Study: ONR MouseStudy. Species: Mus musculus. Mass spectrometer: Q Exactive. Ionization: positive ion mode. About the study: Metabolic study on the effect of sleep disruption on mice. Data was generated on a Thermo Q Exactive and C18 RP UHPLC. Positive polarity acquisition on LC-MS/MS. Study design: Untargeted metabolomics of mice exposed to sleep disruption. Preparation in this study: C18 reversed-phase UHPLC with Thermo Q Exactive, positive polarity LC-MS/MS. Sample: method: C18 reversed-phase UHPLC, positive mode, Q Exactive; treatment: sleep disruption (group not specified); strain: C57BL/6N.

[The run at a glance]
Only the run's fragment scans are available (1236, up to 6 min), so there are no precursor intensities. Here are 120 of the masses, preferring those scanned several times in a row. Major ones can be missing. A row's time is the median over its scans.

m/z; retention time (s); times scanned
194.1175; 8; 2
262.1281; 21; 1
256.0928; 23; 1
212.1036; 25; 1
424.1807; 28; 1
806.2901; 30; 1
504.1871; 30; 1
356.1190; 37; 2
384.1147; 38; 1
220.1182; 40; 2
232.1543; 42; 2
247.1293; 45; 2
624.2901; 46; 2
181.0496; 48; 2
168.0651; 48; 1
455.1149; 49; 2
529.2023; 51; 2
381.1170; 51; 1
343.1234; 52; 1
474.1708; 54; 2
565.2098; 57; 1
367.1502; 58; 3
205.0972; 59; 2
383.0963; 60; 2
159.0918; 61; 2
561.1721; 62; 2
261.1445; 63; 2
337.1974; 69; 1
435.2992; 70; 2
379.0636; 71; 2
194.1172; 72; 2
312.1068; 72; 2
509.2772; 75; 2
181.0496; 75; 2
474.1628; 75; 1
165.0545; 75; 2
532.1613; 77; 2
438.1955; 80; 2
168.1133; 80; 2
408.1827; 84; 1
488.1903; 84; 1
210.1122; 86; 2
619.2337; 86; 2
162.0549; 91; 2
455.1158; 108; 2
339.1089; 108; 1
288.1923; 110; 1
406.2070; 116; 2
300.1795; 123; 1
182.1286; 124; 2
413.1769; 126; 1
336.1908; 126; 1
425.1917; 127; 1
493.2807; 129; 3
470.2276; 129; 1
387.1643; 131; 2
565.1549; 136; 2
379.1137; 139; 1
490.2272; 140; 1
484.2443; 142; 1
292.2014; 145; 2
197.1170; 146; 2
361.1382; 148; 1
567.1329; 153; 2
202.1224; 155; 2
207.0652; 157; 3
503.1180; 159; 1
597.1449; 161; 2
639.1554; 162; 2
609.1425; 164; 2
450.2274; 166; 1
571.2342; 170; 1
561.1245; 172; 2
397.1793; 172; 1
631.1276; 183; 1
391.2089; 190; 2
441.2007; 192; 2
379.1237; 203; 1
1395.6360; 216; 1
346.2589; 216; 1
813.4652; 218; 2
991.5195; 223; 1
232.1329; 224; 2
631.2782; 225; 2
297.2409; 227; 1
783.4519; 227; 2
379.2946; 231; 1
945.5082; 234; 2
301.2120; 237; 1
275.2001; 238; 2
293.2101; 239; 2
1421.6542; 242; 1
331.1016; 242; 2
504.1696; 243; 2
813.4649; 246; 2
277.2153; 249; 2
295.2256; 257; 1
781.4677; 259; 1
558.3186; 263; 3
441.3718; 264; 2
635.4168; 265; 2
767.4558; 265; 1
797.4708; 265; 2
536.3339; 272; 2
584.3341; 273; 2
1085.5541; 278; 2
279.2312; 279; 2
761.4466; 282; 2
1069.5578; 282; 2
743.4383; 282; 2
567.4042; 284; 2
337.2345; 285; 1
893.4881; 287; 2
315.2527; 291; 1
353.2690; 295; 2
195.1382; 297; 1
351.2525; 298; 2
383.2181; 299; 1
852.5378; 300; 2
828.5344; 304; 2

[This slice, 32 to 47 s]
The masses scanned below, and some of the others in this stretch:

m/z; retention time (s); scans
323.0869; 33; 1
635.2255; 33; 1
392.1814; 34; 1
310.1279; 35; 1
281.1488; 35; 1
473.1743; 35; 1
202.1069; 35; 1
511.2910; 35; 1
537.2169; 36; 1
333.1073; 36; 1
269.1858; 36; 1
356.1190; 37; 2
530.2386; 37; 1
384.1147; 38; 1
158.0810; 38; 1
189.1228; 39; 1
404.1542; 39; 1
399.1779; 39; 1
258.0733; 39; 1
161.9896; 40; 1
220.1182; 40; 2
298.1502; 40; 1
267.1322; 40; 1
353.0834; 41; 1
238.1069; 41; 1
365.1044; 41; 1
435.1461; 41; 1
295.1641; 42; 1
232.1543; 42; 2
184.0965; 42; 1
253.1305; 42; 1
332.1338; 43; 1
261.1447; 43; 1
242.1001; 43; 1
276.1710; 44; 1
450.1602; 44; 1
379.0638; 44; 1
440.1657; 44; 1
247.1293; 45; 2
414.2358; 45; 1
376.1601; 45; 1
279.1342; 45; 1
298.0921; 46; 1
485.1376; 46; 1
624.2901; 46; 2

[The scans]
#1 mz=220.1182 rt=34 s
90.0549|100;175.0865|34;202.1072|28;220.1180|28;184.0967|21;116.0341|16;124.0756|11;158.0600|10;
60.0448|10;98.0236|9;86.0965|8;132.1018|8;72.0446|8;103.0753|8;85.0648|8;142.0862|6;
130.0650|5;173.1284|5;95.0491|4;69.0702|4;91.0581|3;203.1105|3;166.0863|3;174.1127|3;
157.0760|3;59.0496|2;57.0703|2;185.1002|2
[M+H]+ of C9H17NO5, probably pantothenic acid, CC(C)(CO)C(O)C(=O)NCCC(=O)O.
Structure candidates for C9H17NO5 [M+H]+, most likely first: pantothenic acid, CC(C)(CO)C(O)C(=O)NCCC(=O)O: 88%; something else: 12%
Peak formulas, by exact mass: 220.1180 = precursor; 202.1072 = C9H16NO4+; 184.0967 = C9H14NO3+; 142.0862 = C7H12NO2+; 132.1018 = C6H14NO2+; 130.0650 = C9H8N+; 124.0756 = C7H10NO+; 116.0341 = C4H6NO3+ (*C(=O)NCCC(=O)O); 103.0753 = C5H11O2+ (*C(O)C(C)(C)CO); 98.0236 = C4H4NO2+; 90.0549 = C3H8NO2+; 86.0965 = C5H12N+; 85.0648 = C5H9O+; 72.0446 = C3H6NO+; 60.0448 = C2H6NO+

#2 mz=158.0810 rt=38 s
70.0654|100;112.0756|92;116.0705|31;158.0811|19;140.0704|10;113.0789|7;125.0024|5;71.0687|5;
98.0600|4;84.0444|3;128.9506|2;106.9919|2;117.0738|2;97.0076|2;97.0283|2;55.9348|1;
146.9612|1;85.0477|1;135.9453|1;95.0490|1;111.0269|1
[M+H]+ of C7H11NO3, probably N-acetylproline, CC(=O)N1CCCC1C(=O)O.
Structure candidates for C7H11NO3 [M+H]+, most likely first: N-acetylproline, CC(=O)N1CCCC1C(=O)O: 82%; something else: 18%
Peak formulas, by exact mass: 158.0811 = precursor; 140.0704 = C7H10NO2+; 116.0705 = C5H10NO2+; 112.0756 = C6H10NO+; 98.0600 = C5H8NO+; 70.0654 = C4H8N+ pyrrolinium (proline/pyrrolidine immonium)

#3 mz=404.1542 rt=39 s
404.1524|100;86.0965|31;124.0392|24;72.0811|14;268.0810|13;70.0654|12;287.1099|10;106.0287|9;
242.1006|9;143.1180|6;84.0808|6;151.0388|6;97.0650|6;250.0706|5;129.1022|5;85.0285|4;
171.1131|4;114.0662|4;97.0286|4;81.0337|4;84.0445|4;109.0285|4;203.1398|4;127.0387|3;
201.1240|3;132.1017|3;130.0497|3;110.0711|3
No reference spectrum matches. No confident formula. Precursor loses C6H10O5 to 242.1006. Fragments with one fitting formula: 143.1180 C7H15N2O+, 130.0497 C5H8NO3+, 110.0711 C5H8N3+, 97.0650 C6H9O+, 97.0286 C5H5O2+, 86.0965 C5H12N+, 85.0285 C4H5O2+, 84.0808 C5H10N+, 84.0445 C4H6NO+, 81.0337 C5H5O+, 72.0811 C4H10N+, 70.0654 C4H8N+.

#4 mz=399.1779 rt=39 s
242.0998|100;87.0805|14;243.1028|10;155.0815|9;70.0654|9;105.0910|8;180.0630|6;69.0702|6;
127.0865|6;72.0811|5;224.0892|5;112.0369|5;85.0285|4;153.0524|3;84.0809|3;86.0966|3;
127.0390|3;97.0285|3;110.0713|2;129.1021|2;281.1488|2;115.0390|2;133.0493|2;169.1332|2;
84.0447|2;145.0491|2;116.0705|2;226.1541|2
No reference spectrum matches. No confident formula. Fragments with one fitting formula: 105.0910 C5H13O2+, 87.0805 C5H11O+, 72.0811 C4H10N+, 70.0654 C4H8N+, 69.0702 C5H9+.

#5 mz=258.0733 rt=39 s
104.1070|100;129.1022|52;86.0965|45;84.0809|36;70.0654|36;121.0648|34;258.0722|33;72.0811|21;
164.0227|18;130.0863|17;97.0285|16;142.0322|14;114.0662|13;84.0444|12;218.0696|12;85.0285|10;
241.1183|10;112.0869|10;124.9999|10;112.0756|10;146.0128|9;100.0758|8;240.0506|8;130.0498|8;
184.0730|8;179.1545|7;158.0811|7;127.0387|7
Comes out with scan 1, and together they fit one molecule, C9H17NO5, as [M+H]+ there and [M+K]+ here. Going by this scan only: Best ion formula, uncertain: C12H13NNaO4+. This ion alone may not settle the call.

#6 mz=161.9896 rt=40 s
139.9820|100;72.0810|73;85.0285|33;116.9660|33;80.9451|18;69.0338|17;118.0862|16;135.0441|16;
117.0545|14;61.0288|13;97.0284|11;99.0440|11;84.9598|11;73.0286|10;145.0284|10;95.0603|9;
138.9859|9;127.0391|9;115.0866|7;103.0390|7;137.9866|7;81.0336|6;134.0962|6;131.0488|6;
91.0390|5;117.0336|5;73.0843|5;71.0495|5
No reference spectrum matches. No confident formula.

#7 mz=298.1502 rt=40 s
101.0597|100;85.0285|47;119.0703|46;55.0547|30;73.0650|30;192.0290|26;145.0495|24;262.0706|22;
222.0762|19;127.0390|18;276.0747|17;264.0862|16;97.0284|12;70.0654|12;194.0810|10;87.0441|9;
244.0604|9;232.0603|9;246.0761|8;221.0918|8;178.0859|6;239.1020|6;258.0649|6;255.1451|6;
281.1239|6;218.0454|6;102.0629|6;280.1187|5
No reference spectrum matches. Formula candidates: C11H24NO8+ 0.11. Fragments with one fitting formula: 119.0703 C5H11O3+, 87.0441 C4H7O2+, 85.0285 C4H5O2+, 73.0650 C4H9O+, 70.0654 C4H8N+, 55.0547 C4H7+.

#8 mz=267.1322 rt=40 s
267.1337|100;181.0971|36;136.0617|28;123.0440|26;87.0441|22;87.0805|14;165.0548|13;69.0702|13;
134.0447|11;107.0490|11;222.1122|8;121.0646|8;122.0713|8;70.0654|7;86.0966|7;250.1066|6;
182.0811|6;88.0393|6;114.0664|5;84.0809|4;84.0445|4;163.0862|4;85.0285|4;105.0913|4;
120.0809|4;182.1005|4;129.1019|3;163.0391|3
C13H19N2O4+; most likely C13H18N2O4 as [M+H]+. No structure assigned.
Structure candidates for C13H18N2O4 [M+H]+, most likely first: 2-(4-aminobutanoylamino)-3-(4-hydroxyphenyl)propanoic acid, NCCCC(=O)NC(Cc1ccc(O)cc1)C(=O)O: 46%; CC(CC(N)=O)NC(Cc1ccc(O)cc1)C(=O)O: 11%; something else: 43%
Peak formulas, by exact mass: 267.1337 = precursor; 250.1066 = C13H16NO4+; 222.1122 = C12H16NO3+; 182.0811 = C9H12NO3+; 181.0971 = C9H13N2O2+; 165.0548 = C9H9O3+; 163.0862 = C9H11N2O+; 163.0391 = C9H7O3+; 134.0447 = C4H8NO4+; 129.1019 = C6H13N2O+; 123.0440 = C7H7O2+; 121.0646 = C8H9O+; 120.0809 = C8H10N+; 107.0490 = C7H7O+; 105.0913 = C5H13O2+; 88.0393 = C3H6NO2+; 87.0805 = C5H11O+; 87.0441 = C4H7O2+; 86.0966 = C5H12N+; 85.0285 = C4H5O2+; 84.0809 = C5H10N+; 84.0445 = C4H6NO+; 70.0654 = C4H8N+; 69.0702 = C5H9+

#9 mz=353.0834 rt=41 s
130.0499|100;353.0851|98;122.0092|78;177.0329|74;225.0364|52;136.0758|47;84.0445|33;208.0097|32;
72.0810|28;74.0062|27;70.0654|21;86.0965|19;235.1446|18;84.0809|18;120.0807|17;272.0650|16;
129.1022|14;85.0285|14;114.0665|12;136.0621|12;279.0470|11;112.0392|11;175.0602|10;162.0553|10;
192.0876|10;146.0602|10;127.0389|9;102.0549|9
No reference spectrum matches. Formula candidates: C12H21N2O6S2+ 0.16. Fragments with one fitting formula: 136.0758 C8H10NO+, 130.0499 C5H8NO3+, 120.0807 C8H10N+, 112.0392 C5H6NO2+, 102.0549 C4H8NO2+, 86.0965 C5H12N+, 85.0285 C4H5O2+, 84.0809 C5H10N+, 84.0445 C4H6NO+, 72.0810 C4H10N+, 70.0654 C4H8N+.

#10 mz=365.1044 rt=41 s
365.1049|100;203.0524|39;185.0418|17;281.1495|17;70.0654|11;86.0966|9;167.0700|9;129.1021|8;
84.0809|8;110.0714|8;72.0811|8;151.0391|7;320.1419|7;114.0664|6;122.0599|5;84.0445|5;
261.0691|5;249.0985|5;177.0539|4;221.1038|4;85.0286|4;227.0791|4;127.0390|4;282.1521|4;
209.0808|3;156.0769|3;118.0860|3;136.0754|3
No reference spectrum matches. No confident formula. Precursor loses C6H10O5 to 203.0524, C6H12O6 to 185.0418. Fragments with one fitting formula: 118.0860 C5H12NO2+, 86.0966 C5H12N+, 85.0286 C4H5O2+, 84.0809 C5H10N+, 84.0445 C4H6NO+, 72.0811 C4H10N+, 70.0654 C4H8N+.

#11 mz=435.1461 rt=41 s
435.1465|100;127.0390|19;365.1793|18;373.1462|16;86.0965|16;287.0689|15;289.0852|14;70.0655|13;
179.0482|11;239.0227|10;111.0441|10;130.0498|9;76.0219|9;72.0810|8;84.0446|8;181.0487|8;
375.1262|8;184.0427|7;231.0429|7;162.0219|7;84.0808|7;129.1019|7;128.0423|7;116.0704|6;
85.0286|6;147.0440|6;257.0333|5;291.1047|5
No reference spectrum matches. No confident formula. Precursor loses C2H4O2 to 375.1262. Fragments with one fitting formula: 130.0498 C5H8NO3+, 116.0704 C5H10NO2+, 86.0965 C5H12N+, 85.0286 C4H5O2+, 84.0808 C5H10N+, 84.0446 C4H6NO+, 72.0810 C4H10N+, 70.0655 C4H8N+.

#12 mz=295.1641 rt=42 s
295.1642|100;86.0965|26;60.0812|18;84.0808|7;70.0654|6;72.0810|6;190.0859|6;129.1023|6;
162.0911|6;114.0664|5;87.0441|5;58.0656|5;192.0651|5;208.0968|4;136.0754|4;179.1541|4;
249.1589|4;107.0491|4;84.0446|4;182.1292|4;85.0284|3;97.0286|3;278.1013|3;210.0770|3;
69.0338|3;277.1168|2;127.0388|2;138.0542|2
Best ion formula, uncertain: C15H23N2O4+. This scan alone may not settle the call.
Peak formulas, by exact mass: 295.1642 = precursor; 249.1589 = C14H21N2O2+; 210.0770 = C10H12NO4+; 208.0968 = C11H14NO3+; 192.0651 = C10H10NO3+; 190.0859 = C11H12NO2+; 179.1541 = C11H19N2+; 162.0911 = C10H12NO+; 138.0542 = C7H8NO2+; 136.0754 = C8H10NO+; 129.1023 = C6H13N2O+; 127.0388 = C6H7O3+; 107.0491 = C7H7O+; 97.0286 = C5H5O2+; 87.0441 = C4H7O2+; 86.0965 = C5H12N+; 85.0284 = C4H5O2+; 84.0808 = C5H10N+; 84.0446 = C4H6NO+; 72.0810 = C4H10N+; 70.0654 = C4H8N+; 69.0338 = C4H5O+; 60.0812 = C3H10N+; 58.0656 = C3H8N+

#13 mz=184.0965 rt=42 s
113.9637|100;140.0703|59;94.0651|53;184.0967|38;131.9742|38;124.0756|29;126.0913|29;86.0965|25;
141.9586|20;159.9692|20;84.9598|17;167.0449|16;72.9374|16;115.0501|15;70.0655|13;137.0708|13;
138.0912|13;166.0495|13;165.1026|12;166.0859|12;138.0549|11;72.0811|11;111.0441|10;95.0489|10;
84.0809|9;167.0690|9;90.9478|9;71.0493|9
Ion formula C9H14NO3+; adduct and structure open. May be an in-source fragment.

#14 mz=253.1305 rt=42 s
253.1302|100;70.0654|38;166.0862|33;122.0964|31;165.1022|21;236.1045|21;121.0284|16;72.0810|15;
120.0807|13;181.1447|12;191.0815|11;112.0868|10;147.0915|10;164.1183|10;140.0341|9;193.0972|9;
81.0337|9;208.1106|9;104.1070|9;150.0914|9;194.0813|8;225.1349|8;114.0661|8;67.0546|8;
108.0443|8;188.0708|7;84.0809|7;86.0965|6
C11H17N4O3+; most likely C11H16N4O3 as [M+H]+. No structure assigned.
Peak formulas, by exact mass: 253.1302 = precursor; 225.1349 = C10H17N4O2+; 194.0813 = C10H12NO3+; 193.0972 = C10H13N2O2+; 191.0815 = C10H11N2O2+; 181.1447 = C9H17N4+; 166.0862 = C9H12NO2+; 165.1022 = C9H13N2O+; 164.1183 = C9H14N3+; 150.0914 = C9H12NO+; 147.0915 = C9H11N2+; 140.0341 = C6H6NO3+; 122.0964 = C8H12N+; 121.0284 = C7H5O2+; 120.0807 = C8H10N+; 114.0661 = C4H8N3O+; 112.0868 = C5H10N3+; 108.0443 = C6H6NO+; 104.1070 = C5H14NO+; 86.0965 = C5H12N+; 84.0809 = C5H10N+; 81.0337 = C5H5O+; 72.0810 = C4H10N+; 70.0654 = C4H8N+; 67.0546 = C5H7+

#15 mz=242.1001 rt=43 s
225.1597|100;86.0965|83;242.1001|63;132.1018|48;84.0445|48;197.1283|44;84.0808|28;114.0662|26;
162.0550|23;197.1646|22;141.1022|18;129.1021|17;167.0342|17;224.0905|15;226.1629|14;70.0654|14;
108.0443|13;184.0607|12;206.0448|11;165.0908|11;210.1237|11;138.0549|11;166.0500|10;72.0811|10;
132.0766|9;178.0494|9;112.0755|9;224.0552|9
Elutes with scan 1, and together they fit one molecule, C9H17NO5, as [M+H]+ there and [M+Na]+ here. The ion is then C9H17NNaO5+.

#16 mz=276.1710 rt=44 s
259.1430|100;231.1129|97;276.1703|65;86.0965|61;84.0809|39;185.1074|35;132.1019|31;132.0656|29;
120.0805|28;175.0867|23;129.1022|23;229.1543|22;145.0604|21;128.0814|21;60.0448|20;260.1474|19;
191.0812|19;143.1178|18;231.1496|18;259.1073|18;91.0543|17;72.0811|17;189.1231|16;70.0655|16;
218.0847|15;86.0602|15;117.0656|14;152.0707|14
Best ion formula, uncertain: C15H22N3O2+. This scan alone may not settle the call.
Peak formulas, by exact mass: 276.1703 = precursor; 259.1430 = C15H19N2O2+; 231.1496 = C14H19N2O+; 231.1129 = C13H15N2O2+; 191.0812 = C10H11N2O2+; 185.1074 = C12H13N2+; 175.0867 = C10H11N2O+; 152.0707 = C8H10NO2+; 143.1178 = C7H15N2O+; 132.1019 = C6H14NO2+; 129.1022 = C6H13N2O+; 128.0814 = C5H10N3O+; 120.0805 = C8H10N+; 117.0656 = C4H9N2O2+; 91.0543 = C7H7+; 86.0965 = C5H12N+; 86.0602 = C4H8NO+; 84.0809 = C5H10N+; 72.0811 = C4H10N+; 70.0655 = C4H8N+; 60.0448 = C2H6NO+

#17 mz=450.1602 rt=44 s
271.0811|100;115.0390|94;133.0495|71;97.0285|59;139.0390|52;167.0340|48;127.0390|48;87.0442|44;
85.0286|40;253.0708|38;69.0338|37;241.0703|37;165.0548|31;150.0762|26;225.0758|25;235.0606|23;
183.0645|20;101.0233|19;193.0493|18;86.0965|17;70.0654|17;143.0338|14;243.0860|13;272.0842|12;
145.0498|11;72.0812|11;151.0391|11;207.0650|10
Best ion formula, uncertain: C18H28NO12+.
Peak formulas, by exact mass: 271.0811 = C12H15O7+; 253.0708 = C12H13O6+; 243.0860 = C11H15O6+; 241.0703 = C11H13O6+; 235.0606 = C12H11O5+; 225.0758 = C11H13O5+; 207.0650 = C11H11O4+; 193.0493 = C10H9O4+; 183.0645 = C9H11O4+; 167.0340 = C8H7O4+; 165.0548 = C9H9O3+; 151.0391 = C8H7O3+; 150.0762 = C5H12NO4+; 145.0498 = C6H9O4+; 143.0338 = C6H7O4+; 139.0390 = C7H7O3+; 133.0495 = C5H9O4+; 127.0390 = C6H7O3+; 115.0390 = C5H7O3+; 101.0233 = C4H5O3+; 97.0285 = C5H5O2+; 87.0442 = C4H7O2+; 85.0286 = C4H5O2+; 69.0338 = C4H5O+

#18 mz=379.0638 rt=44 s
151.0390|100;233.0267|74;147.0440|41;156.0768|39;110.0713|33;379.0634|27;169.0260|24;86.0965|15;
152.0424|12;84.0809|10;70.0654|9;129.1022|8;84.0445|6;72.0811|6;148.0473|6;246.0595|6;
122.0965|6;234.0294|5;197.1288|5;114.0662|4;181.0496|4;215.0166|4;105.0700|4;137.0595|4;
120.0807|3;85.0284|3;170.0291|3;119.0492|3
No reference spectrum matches. Formula candidates: C11H16N4O9P+ 0.14. Fragments with one fitting formula: 122.0965 C8H12N+, 86.0965 C5H12N+, 84.0809 C5H10N+, 84.0445 C4H6NO+, 72.0811 C4H10N+, 70.0654 C4H8N+.

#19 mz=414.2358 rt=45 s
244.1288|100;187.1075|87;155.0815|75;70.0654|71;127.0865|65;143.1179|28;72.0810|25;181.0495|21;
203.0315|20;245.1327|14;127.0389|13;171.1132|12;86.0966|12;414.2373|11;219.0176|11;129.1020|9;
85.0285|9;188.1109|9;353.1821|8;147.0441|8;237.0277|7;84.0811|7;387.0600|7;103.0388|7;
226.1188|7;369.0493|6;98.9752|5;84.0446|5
Tentatively CC(N)C(=O)NC(C(=O)NCC(=O)N1CCCC1C(=O)NC(C)C(=O)O)C(C)C or a related isomer (C18H31N5O6, [M+H]+).
Structure candidates for C18H31N5O6 [M+H]+, most likely first: CC(N)C(=O)NC(C(=O)NCC(=O)N1CCCC1C(=O)NC(C)C(=O)O)C(C)C: 39%; CC(NC(=O)C1CCCN1C(=O)CNC(=O)C(C)NC(=O)C(N)C(C)C)C(=O)O (in silico): 3%; something else: 58%
Peak formulas, by exact mass: 414.2373 = precursor; 353.1821 = C16H25N4O5+; 244.1288 = C10H18N3O4+; 226.1188 = C10H16N3O3+; 203.0315 = C9H5N3O3+•; 187.1075 = C8H15N2O3+; 181.0495 = C9H9O4+; 171.1132 = C8H15N2O2+; 155.0815 = C7H11N2O2+; 147.0441 = C9H7O2+; 143.1179 = C7H15N2O+; 129.1020 = C6H13N2O+; 127.0865 = C6H11N2O+; 127.0389 = C6H7O3+; 103.0388 = C4H7O3+; 86.0966 = C5H12N+; 85.0285 = C4H5O2+; 84.0811 = C5H10N+; 84.0446 = C4H6NO+; 72.0810 = C4H10N+; 70.0654 = C4H8N+

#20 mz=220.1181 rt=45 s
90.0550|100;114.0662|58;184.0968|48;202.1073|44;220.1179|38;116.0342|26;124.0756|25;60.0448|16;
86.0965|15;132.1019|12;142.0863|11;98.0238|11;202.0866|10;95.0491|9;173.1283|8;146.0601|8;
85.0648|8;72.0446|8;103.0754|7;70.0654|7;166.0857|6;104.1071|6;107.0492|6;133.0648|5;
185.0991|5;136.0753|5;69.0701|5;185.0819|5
[M+H]+ of C9H17NO5, probably pantothenic acid, CC(C)(CO)C(O)C(=O)NCCC(=O)O. Class: Organooxygen compounds.
Structure candidates for C9H17NO5 [M+H]+, most likely first: pantothenic acid, CC(C)(CO)C(O)C(=O)NCCC(=O)O: 87%; something else: 13%
Peak formulas, by exact mass: 220.1179 = precursor; 202.1073 = C9H16NO4+; 184.0968 = C9H14NO3+; 166.0857 = C9H12NO2+; 142.0863 = C7H12NO2+; 136.0753 = C8H10NO+; 132.1019 = C6H14NO2+; 124.0756 = C7H10NO+; 116.0342 = C4H6NO3+ (*C(=O)NCCC(=O)O); 107.0492 = C7H7O+; 104.1071 = C5H14NO+; 103.0754 = C5H11O2+ (*C(O)C(C)(C)CO); 98.0238 = C4H4NO2+; 95.0491 = C6H7O+; 90.0550 = C3H8NO2+; 86.0965 = C5H12N+; 85.0648 = C5H9O+; 72.0446 = C3H6NO+; 70.0654 = C4H8N+; 69.0701 = C5H9+; 60.0448 = C2H6NO+

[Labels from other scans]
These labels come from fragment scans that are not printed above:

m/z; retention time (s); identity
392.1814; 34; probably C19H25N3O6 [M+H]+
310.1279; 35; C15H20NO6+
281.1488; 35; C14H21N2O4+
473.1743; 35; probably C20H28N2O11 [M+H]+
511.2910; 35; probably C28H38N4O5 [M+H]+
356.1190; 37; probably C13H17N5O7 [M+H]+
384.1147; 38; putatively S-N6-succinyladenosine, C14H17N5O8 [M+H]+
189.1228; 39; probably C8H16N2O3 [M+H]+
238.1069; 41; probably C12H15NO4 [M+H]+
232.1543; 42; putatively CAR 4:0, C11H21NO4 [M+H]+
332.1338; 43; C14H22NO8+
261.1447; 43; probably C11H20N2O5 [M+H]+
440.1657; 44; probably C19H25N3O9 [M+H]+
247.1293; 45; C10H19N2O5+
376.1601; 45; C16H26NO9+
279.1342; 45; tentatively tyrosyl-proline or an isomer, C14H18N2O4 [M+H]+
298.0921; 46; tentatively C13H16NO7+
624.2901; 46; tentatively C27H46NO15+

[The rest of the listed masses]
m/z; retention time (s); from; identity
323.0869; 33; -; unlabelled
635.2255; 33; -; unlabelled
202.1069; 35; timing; probably [M+H-H2O]+ of the molecule that gives 220.1182 (likely pantothenic acid)
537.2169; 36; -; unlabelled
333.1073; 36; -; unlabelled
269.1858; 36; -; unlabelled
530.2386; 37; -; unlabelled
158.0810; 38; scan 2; likely N-acetylproline, C7H11NO3 [M+H]+
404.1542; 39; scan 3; unlabelled
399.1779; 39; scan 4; unlabelled
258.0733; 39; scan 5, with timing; tentatively C12H13NNaO4+, though it may just be [M+K]+ of the molecule that gives 220.1182 (likely pantothenic acid)
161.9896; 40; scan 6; unlabelled
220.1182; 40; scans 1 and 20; likely pantothenic acid, C9H17NO5 [M+H]+
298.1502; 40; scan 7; unlabelled
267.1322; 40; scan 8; probably C13H18N2O4 [M+H]+
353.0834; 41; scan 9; unlabelled
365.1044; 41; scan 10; unlabelled
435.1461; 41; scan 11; unlabelled
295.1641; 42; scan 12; tentatively C15H23N2O4+
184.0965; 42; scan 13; probably C9H14NO3+
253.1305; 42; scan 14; probably C11H16N4O3 [M+H]+
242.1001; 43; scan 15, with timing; probably [M+Na]+ of the molecule that gives 220.1182 (likely pantothenic acid)
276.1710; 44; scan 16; tentatively C15H22N3O2+
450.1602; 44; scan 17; tentatively C18H28NO12+
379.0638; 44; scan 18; unlabelled
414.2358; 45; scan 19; tentatively CC(N)C(=O)NC(C(=O)NCC(=O)N1CCCC1C(=O)NC(C)C(=O)O)C(C)C or an isomer, C18H31N5O6 [M+H]+
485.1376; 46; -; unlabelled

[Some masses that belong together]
- At 40 s, 3 masses probably come from one molecule, likely pantothenic acid (C9H17NO5): 220.1182 [M+H]+, 242.1001 [M+Na]+ and 202.1069 [M+H-H2O]+.